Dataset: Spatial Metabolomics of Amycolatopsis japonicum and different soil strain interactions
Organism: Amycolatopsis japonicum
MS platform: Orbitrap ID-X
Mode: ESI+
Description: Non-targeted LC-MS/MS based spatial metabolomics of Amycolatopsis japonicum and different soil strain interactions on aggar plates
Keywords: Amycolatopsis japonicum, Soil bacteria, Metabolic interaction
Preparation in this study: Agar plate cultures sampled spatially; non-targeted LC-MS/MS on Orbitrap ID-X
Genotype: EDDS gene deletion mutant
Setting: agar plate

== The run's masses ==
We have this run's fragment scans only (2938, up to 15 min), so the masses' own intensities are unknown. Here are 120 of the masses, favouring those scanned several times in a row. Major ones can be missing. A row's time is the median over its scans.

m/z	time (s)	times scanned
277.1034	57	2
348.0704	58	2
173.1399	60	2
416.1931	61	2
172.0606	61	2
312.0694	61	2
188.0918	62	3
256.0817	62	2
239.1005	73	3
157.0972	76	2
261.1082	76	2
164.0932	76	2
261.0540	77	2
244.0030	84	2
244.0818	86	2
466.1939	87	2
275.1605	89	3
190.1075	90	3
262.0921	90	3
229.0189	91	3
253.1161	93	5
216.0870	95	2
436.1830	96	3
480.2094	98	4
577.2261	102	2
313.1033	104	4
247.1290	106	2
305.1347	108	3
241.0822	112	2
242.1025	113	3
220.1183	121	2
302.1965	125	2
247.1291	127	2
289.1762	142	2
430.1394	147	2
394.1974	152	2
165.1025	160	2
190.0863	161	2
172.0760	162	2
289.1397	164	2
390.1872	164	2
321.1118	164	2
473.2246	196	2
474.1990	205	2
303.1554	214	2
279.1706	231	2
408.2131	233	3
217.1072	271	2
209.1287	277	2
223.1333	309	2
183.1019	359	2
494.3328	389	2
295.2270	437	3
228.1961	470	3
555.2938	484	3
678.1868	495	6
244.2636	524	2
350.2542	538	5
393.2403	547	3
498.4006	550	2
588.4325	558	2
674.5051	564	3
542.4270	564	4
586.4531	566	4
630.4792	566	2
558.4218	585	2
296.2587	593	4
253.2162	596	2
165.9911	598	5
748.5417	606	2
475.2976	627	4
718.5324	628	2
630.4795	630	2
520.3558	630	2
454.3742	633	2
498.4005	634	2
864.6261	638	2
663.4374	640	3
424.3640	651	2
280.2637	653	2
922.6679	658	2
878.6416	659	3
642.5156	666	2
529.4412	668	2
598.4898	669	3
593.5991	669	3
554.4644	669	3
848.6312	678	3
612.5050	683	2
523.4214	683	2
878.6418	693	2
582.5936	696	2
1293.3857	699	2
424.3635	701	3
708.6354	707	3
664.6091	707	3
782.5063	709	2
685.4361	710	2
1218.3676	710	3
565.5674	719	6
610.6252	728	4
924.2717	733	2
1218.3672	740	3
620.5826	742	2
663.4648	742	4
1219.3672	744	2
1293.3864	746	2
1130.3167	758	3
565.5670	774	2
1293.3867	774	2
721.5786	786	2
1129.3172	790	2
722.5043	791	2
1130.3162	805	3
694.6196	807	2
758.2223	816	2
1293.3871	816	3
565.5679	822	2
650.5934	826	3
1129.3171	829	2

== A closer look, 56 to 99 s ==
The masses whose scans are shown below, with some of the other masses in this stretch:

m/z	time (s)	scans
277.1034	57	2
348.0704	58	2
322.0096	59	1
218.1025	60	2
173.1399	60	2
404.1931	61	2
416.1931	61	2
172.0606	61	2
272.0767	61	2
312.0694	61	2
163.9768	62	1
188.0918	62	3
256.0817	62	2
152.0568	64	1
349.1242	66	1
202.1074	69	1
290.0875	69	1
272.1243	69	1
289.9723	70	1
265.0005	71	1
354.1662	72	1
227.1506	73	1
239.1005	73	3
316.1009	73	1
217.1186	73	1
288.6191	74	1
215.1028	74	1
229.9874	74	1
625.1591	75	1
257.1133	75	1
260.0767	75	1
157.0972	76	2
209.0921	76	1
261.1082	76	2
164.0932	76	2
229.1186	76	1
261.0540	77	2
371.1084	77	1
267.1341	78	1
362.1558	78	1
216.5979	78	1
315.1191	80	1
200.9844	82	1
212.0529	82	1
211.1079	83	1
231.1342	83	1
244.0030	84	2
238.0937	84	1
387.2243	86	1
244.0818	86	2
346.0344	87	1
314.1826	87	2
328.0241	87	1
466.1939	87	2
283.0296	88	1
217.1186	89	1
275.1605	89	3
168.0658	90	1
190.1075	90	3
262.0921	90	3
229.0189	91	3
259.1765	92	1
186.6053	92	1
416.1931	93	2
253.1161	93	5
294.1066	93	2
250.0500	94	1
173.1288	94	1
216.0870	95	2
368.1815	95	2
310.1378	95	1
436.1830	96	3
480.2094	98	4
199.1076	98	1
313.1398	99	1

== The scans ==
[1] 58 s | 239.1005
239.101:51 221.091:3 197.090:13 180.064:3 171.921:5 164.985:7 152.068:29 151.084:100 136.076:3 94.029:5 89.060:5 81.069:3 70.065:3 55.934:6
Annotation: Best structure, with high confidence: 2,5-Bis(acetylamino)pentanoic acid, CC(=O)NCCCC(NC(C)=O)C(=O)O (C9H16N2O4, [M+Na]+). Likely class: Carboxylic acids and derivatives.
Possible structures for C9H16N2O4 [M+Na]+ (probability):
2,5-Bis(acetylamino)pentanoic acid, CC(=O)NCCCC(NC(C)=O)C(=O)O: 0.93
something else: 0.07
Peak assignments:
89.060 C4H9O2+
94.029 C5H4NO+
151.084 C6H12N2NaO+ loss of C3H4O3
152.068 C6H11NNaO2+ loss of C3H5NO2
197.090 C7H14N2NaO3+ loss of C2H2O
239.101 precursor

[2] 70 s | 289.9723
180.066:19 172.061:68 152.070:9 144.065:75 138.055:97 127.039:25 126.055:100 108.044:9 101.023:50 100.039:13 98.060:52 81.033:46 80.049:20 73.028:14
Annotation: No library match. No confident formula. Small ions: 81.033 C5H5O+, 80.049 C5H6N+, 73.028 C3H5O2+.

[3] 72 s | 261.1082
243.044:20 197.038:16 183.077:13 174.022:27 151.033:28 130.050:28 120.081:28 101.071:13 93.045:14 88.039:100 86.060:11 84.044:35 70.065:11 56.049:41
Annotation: Ion C10H17N2O6+, likely [M+H]+ of C10H16N2O6; structure open. Likely class: Carboxylic acids and derivatives.
Peak assignments:
56.049 C3H6N+
70.065 C4H8N+
84.044 C4H6NO+
86.060 C4H8NO+
88.039 C3H6NO2+
93.045 C5H5N2+
101.071 C4H9N2O+
120.081 C8H10N+
130.050 C5H8NO3+
183.077 C8H11N2O3+ loss of C2H6O3

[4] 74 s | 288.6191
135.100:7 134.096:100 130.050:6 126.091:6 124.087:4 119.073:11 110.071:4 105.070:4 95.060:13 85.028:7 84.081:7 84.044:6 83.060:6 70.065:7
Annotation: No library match. No confident formula. Small ions: 85.028 C4H5O2+, 84.081 C5H10N+, 84.044 C4H6NO+, 83.060 C4H7N2+, 70.065 C4H8N+.

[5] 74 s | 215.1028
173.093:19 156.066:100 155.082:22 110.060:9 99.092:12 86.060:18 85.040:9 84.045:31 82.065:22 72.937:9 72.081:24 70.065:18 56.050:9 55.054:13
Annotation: Ion formula C9H15N2O4+; adduct and structure open.

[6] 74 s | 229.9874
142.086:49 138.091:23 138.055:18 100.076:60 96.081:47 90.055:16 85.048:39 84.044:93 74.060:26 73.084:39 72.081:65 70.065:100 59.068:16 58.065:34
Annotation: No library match. No confident formula.

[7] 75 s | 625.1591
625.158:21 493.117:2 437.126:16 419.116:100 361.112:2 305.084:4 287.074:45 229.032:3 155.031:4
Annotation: Ion C22H34NaO19+, likely [M+Na]+ of C22H34O19; structure open.
Possible structures for C22H34O19 [M+Na]+ (probability):
Ribocitrin, O=C(O)CCC(CC(=O)O)(OC1OC(CO)C(OC2OC(CO)C(O)C2OC2OC(CO)C(O)C2O)C1O)C(=O)O: 0.46
O=C(O)CCC(CC(=O)O)(OC1OC(CO)C(OC2OC(CO)C(O)C2O)C1OC1OC(CO)C(O)C1O)C(=O)O: 0.18
something else: 0.36
Peak assignments:
155.031 C5H8NaO4+
287.074 C10H16NaO8+
305.084 C10H18NaO9+
419.116 C15H24NaO12+
437.126 C15H26NaO13+
625.158 precursor

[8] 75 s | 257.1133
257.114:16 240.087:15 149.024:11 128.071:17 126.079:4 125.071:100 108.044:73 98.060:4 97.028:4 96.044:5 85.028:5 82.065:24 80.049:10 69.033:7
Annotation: Tentatively 1-(beta-Ribofuranosyl)-1,4-dihydronicotinamide, NC(=O)C1=CN(C2OC(CO)C(O)C2O)C=CC1 (C11H16N2O5, [M+H]+).
Possible structures for C11H16N2O5 [M+H]+ (probability):
1-(beta-Ribofuranosyl)-1,4-dihydronicotinamide, NC(=O)C1=CN(C2OC(CO)C(O)C2O)C=CC1: 0.52
something else: 0.48
Peak assignments:
69.033 C4H5O+
80.049 C5H6N+
82.065 C5H8N+
85.028 C4H5O2+
96.044 C5H6NO+
97.028 C5H5O2+
108.044 C6H6NO+
125.071 C6H9N2O+
128.071 C6H10NO2+
149.024 C8H5O3+
240.087 C11H14NO5+ loss of NH3
257.114 precursor

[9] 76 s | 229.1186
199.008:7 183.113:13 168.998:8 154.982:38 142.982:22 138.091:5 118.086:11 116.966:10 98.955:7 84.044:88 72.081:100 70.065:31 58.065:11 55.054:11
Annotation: Ion C10H17N2O4+, likely [M+H]+ of C10H16N2O4; structure open. Likely class: Carboxylic acids and derivatives.
Peak assignments:
55.054 C4H7+
58.065 C3H8N+
70.065 C4H8N+
72.081 C4H10N+
84.044 C4H6NO+
118.086 C5H12NO2+
138.091 C8H12NO+ loss of C2H5NO3
183.113 C9H15N2O2+ loss of CH2O2

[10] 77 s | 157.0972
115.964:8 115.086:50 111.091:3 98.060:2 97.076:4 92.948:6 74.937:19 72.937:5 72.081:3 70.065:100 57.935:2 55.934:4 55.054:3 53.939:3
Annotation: Ion formula C7H13N2O2+; adduct and structure open.
Peak assignments:
70.065 C4H8N+ loss of C3H5NO2
97.076 C5H9N2+ loss of C2H4O2
115.086 C5H11N2O+ loss of C2H2O

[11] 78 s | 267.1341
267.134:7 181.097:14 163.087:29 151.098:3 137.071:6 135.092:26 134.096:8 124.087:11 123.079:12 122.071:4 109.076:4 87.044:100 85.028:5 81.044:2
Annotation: Best ion formula, uncertain: C13H19N2O4+. This scan alone may not settle the call.
Peak assignments:
85.028 C4H5O2+
87.044 C4H7O2+
134.096 C9H12N+
135.092 C8H11N2+
137.071 C7H9N2O+
163.087 C9H11N2O+
181.097 C9H13N2O2+ loss of C4H6O2
267.134 precursor

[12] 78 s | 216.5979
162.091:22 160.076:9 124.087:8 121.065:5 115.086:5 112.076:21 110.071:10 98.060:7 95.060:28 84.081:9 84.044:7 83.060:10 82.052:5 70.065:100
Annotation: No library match. No confident formula.

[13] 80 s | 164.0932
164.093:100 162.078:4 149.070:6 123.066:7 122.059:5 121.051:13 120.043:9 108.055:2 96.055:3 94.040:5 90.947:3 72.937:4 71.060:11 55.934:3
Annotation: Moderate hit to 6-dimethylaminopurine, CN(C)c1ncnc2nc[nH]c12; C7H9N5 as [M+H]+. The formula is firmer than the structure.
Peak assignments:
71.060 C3H7N2+ loss of C4H3N3
94.040 C4H4N3+ loss of C3H6N2
96.055 C4H6N3+ loss of C3H4N2
120.043 C5H4N4+•
121.051 C5H5N4+ loss of C2H5N
122.059 C5H6N4+•
123.066 C5H7N4+ loss of C2H3N
149.070 C6H7N5+•
164.093 precursor

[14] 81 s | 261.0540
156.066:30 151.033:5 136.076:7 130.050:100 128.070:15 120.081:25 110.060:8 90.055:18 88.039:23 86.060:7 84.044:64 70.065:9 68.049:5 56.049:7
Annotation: Ion C9H13N2O5S+, likely [M+H]+ of C9H12N2O5S; structure open. Likely class: Carboxylic acids and derivatives.
Peak assignments:
56.049 C3H6N+
68.049 C4H6N+
70.065 C4H8N+
84.044 C4H6NO+
86.060 C4H8NO+
88.039 C3H6NO2+
90.055 C3H8NO2+
110.060 C6H8NO+
120.081 C8H10N+
128.070 C6H10NO2+
130.050 C5H8NO3+
136.076 C8H10NO+
151.033 C7H7N2S+
156.066 C7H10NO3+

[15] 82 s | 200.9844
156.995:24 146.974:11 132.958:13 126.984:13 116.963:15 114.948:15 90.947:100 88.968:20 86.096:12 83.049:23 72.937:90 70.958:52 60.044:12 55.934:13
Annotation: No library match. No confident formula. Precursor loses CO2 to 156.995, C2H2O3 to 126.984.

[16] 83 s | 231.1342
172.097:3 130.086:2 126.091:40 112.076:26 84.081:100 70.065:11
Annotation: Ion C10H19N2O4+, likely [M+H]+ of C10H18N2O4; structure open. Likely class: Carboxylic acids and derivatives.
Possible structures for C10H18N2O4 [M+H]+ (probability):
N,N'-Diacetyl-lysine, CC(=O)NCCCCC(NC(C)=O)C(=O)O: 0.43
something else: 0.57
Peak assignments:
70.065 C4H8N+
84.081 C5H10N+
112.076 C6H10NO+
126.091 C7H12NO+

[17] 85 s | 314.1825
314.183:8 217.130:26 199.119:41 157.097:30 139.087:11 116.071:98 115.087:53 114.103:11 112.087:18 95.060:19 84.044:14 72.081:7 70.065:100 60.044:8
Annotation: Ion C13H24N5O4+, likely [M+H]+ of C13H23N5O4; structure open. Likely class: Polypeptides.
Possible structures for C13H23N5O4 [M+H]+ (probability):
CC(=O)NC(CCCNC(=N)N)C(=O)N1CCCC1C(=O)O (in silico): 0.21
something else: 0.79
Peak assignments:
60.044 C2H6NO+
70.065 C4H8N+
72.081 C4H10N+
84.044 C4H6NO+
95.060 C5H7N2+
112.087 C5H10N3+
114.103 C5H12N3+
115.087 C5H11N2O+
116.071 C5H10NO2+
139.087 C7H11N2O+
157.097 C7H13N2O2+
199.119 C8H15N4O2+
314.183 precursor

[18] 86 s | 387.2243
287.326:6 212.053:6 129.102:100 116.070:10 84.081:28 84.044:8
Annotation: Best ion formula, uncertain: C17H31N4O6+.
Possible structures for C17H30N4O6 [M+H]+ (probability):
CC=C(NC(=O)C(CCCCN)NC(=O)C(C)NC(=O)C(C)O)C(=O)OC (in silico): 0.07
bis[(2S)-2,6-diaminohexanoyl] (E)-2-methylbut-2-enedioate, CC(=CC(=O)OC(=O)C(N)CCCCN)C(=O)OC(=O)C(N)CCCCN: 0.06
something else: 0.87
Peak assignments:
84.044 C4H6NO+
84.081 C5H10N+
116.070 C5H10NO2+
129.102 C6H13N2O+

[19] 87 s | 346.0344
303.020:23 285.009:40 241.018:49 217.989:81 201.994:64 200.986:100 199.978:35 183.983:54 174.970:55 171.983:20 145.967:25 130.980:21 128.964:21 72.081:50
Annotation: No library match. No confident formula. Small ions: 72.081 C4H10N+.

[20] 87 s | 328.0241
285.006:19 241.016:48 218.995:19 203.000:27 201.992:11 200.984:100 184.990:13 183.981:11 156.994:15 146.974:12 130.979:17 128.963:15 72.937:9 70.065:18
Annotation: Reads as iron adduct ion (FeC13H15NO4Na+).

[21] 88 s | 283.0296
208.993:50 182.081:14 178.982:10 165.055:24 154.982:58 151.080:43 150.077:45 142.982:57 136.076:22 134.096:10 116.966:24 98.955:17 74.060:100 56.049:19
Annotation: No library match. No confident formula. Small ions: 74.060 C3H8NO+, 56.049 C3H6N+.

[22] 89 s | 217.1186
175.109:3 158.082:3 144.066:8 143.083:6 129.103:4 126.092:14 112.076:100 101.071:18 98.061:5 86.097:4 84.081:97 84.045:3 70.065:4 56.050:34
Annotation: Ion C9H17N2O4+, likely [M+H]+ of C9H16N2O4; structure open. Likely class: Carboxylic acids and derivatives.
Possible structures for C9H16N2O4 [M+H]+ (probability):
2,5-Bis(acetylamino)pentanoic acid, CC(=O)NCCCC(NC(C)=O)C(=O)O: 0.08
CCC(=O)NCCC(NC(C)=O)C(=O)O (in silico): 0.03
something else: 0.89
Peak assignments:
56.050 C3H6N+
70.065 C4H8N+
84.081 C5H10N+
98.061 C5H8NO+
101.071 C4H9N2O+
112.076 C6H10NO+
126.092 C7H12NO+ loss of C2H5NO3
129.103 C6H13N2O+ loss of C3H4O3
144.066 C6H10NO3+ loss of C3H7NO

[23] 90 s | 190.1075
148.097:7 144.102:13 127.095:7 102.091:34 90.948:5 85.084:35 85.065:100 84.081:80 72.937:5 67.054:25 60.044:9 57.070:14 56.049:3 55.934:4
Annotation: Ion formula C8H16NO4+; adduct and structure open.
Peak assignments:
57.070 C4H9+
60.044 C2H6NO+
67.054 C5H7+
84.081 C5H10N+
85.065 C5H9O+
102.091 C5H12NO+ loss of C3H4O3
144.102 C7H14NO2+ loss of CH2O2
148.097 C6H14NO3+ loss of C2H2O

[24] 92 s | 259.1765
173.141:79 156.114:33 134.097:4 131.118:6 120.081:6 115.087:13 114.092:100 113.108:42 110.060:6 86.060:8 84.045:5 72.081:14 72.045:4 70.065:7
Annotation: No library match. No confident formula. Small ions: 131.118 C6H15N2O+, 120.081 C8H10N+, 110.060 C6H8NO+, 86.060 C4H8NO+, 72.081 C4H10N+, 70.065 C4H8N+.

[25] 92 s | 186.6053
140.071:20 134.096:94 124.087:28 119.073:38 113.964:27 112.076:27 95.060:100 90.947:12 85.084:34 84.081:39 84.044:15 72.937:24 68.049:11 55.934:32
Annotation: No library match. No confident formula.

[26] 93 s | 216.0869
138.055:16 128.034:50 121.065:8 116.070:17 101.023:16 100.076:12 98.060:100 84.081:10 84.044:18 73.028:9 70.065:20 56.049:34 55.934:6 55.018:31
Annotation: Ion C9H14NO5+, likely [M+H]+ of C9H13NO5; structure open.
Peak assignments:
55.018 C3H3O+
56.049 C3H6N+
70.065 C4H8N+
73.028 C3H5O2+
84.044 C4H6NO+
84.081 C5H10N+
98.060 C5H8NO+
100.076 C5H10NO+
101.023 C4H5O3+
116.070 C5H10NO2+
121.065 C8H9O+ loss of CH5NO4
128.034 C5H6NO3+ loss of C4H8O2
138.055 C7H8NO2+ loss of C2H6O3

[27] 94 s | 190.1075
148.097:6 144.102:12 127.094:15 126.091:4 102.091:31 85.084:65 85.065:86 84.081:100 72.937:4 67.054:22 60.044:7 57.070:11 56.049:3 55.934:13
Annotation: Ion formula C8H16NO4+; adduct and structure open.
Peak assignments:
57.070 C4H9+
60.044 C2H6NO+
67.054 C5H7+
84.081 C5H10N+
85.065 C5H9O+
102.091 C5H12NO+ loss of C3H4O3
126.091 C7H12NO+ loss of CH2O2 + H2O
144.102 C7H14NO2+ loss of CH2O2
148.097 C6H14NO3+ loss of C2H2O

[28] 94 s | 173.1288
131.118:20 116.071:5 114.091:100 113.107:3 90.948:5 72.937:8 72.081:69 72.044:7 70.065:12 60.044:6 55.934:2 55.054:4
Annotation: C8H16N2O2, [M+H]+: N-(4-acetamidobutyl)acetamide or an isomer (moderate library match). CC(=O)NCCCCNC(C)=O.
Peak assignments:
55.054 C4H7+
60.044 C2H6NO+
70.065 C4H8N+
72.044 C3H6NO+
72.081 C4H10N+
113.107 C6H13N2+ loss of C2H4O2
114.091 C6H12NO+ loss of C2H5NO
116.071 C5H10NO2+ loss of C3H7N
131.118 C6H15N2O+ loss of C2H2O

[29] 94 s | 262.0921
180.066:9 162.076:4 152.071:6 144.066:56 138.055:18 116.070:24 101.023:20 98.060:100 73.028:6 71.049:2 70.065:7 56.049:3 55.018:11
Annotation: Ion formula C10H16NO7+; adduct and structure open. Likely class: Carboxylic acids and derivatives.
Peak assignments:
55.018 C3H3O+
70.065 C4H8N+
73.028 C3H5O2+
98.060 C5H8NO+
101.023 C4H5O3+
116.070 C5H10NO2+
138.055 C7H8NO2+
144.066 C6H10NO3+
152.071 C8H10NO2+
180.066 C9H10NO3+

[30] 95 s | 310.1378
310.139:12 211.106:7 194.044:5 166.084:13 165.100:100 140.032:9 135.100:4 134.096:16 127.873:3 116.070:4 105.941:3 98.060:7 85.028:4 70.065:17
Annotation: Ion C12H21N3NaO5+, likely [M+Na]+ of C12H21N3O5; structure open. Likely class: Carboxylic acids and derivatives.
Possible structures for C12H21N3O5 [M+Na]+ (probability):
CC(=O)NCCCCC(NC(=O)CNC(C)=O)C(=O)O (in silico): 0.19
something else: 0.81
Peak assignments:
70.065 C4H8N+
85.028 C4H5O2+
98.060 C5H8NO+
116.070 C5H10NO2+
134.096 C9H12N+
140.032 C4H7NNaO3+
165.100 C7H14N2NaO+
166.084 C7H13NNaO2+
194.044 C9H8NO4+
211.106 C8H16N2NaO3+ loss of C4H5NO2
310.139 precursor

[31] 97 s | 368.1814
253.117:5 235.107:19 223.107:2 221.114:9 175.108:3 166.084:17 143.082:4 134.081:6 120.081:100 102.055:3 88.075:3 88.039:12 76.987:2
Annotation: Ion C17H26N3O6+, likely [M+H]+ of C17H25N3O6; structure open. Likely class: Carboxylic acids and derivatives.
Peak assignments:
88.039 C3H6NO2+
120.081 C8H10N+
134.081 C5H12NO3+
221.114 C8H17N2O5+
235.107 C12H15N2O3+

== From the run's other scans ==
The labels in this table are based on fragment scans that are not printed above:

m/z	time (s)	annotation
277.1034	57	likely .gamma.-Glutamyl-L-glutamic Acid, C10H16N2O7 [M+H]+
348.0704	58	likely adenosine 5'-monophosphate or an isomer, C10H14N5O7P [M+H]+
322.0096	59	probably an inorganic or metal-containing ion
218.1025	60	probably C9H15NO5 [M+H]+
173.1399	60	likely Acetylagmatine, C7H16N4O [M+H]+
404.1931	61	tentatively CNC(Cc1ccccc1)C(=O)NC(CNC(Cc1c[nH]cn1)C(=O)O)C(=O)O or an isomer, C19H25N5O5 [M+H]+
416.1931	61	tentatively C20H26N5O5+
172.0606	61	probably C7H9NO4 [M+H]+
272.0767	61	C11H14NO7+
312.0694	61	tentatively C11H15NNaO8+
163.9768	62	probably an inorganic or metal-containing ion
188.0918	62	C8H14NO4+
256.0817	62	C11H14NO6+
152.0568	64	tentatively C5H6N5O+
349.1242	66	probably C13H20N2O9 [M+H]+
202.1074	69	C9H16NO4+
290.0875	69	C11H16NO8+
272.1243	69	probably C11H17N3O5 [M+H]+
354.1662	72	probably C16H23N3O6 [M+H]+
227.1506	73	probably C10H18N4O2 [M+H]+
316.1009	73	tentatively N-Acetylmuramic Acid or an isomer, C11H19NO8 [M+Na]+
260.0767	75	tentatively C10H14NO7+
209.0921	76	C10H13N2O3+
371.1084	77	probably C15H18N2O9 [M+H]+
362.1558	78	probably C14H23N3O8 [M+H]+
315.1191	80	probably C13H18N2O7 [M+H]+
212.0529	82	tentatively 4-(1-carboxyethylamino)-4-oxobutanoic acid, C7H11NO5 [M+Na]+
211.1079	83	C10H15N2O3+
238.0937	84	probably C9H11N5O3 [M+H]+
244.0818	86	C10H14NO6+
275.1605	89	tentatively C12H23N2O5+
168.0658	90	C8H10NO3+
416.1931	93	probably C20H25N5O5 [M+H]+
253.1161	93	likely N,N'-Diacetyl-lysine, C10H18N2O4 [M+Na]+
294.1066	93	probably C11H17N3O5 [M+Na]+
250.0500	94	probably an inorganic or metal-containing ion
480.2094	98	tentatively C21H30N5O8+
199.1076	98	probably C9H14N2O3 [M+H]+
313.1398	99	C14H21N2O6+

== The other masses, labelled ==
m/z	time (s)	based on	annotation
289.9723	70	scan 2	not assigned
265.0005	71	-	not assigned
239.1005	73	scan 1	2,5-Bis(acetylamino)pentanoic acid, C9H16N2O4 [M+Na]+
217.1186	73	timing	probably [M+H]+ of the molecule that gives 239.1005 (2,5-Bis(acetylamino)pentanoic acid)
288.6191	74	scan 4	not assigned
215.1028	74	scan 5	probably C9H15N2O4+
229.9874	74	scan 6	not assigned
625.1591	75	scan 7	probably C22H34O19 [M+Na]+
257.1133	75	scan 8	tentatively 1-(beta-Ribofuranosyl)-1,4-dihydronicotinamide, C11H16N2O5 [M+H]+
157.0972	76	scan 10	C7H13N2O2+
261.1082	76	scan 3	probably C10H16N2O6 [M+H]+
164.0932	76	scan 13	tentatively 6-dimethylaminopurine or an isomer, C7H9N5 [M+H]+
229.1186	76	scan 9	probably C10H16N2O4 [M+H]+
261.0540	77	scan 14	probably C9H12N2O5S [M+H]+
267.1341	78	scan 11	tentatively C13H19N2O4+
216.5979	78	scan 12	not assigned
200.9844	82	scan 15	not assigned
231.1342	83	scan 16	probably C10H18N2O4 [M+H]+
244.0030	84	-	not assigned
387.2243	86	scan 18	tentatively C17H31N4O6+
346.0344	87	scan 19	not assigned
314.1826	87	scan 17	probably C13H23N5O4 [M+H]+
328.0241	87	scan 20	probably an iron adduct ion
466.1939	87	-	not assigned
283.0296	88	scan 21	not assigned
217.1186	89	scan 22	probably C9H16N2O4 [M+H]+
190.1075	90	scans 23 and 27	C8H16NO4+
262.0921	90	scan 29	C10H16NO7+
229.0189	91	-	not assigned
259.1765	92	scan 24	not assigned
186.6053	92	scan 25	not assigned
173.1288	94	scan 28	tentatively N-(4-acetamidobutyl)acetamide or an isomer, C8H16N2O2 [M+H]+
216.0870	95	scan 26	probably C9H13NO5 [M+H]+
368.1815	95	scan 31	probably C17H25N3O6 [M+H]+
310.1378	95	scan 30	probably C12H21N3O5 [M+Na]+
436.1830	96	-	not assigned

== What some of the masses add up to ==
- At 73 s, 2 masses probably come from one molecule, 2,5-Bis(acetylamino)pentanoic acid (C9H16N2O4): 239.1005 [M+Na]+ and 217.1186 [M+H]+.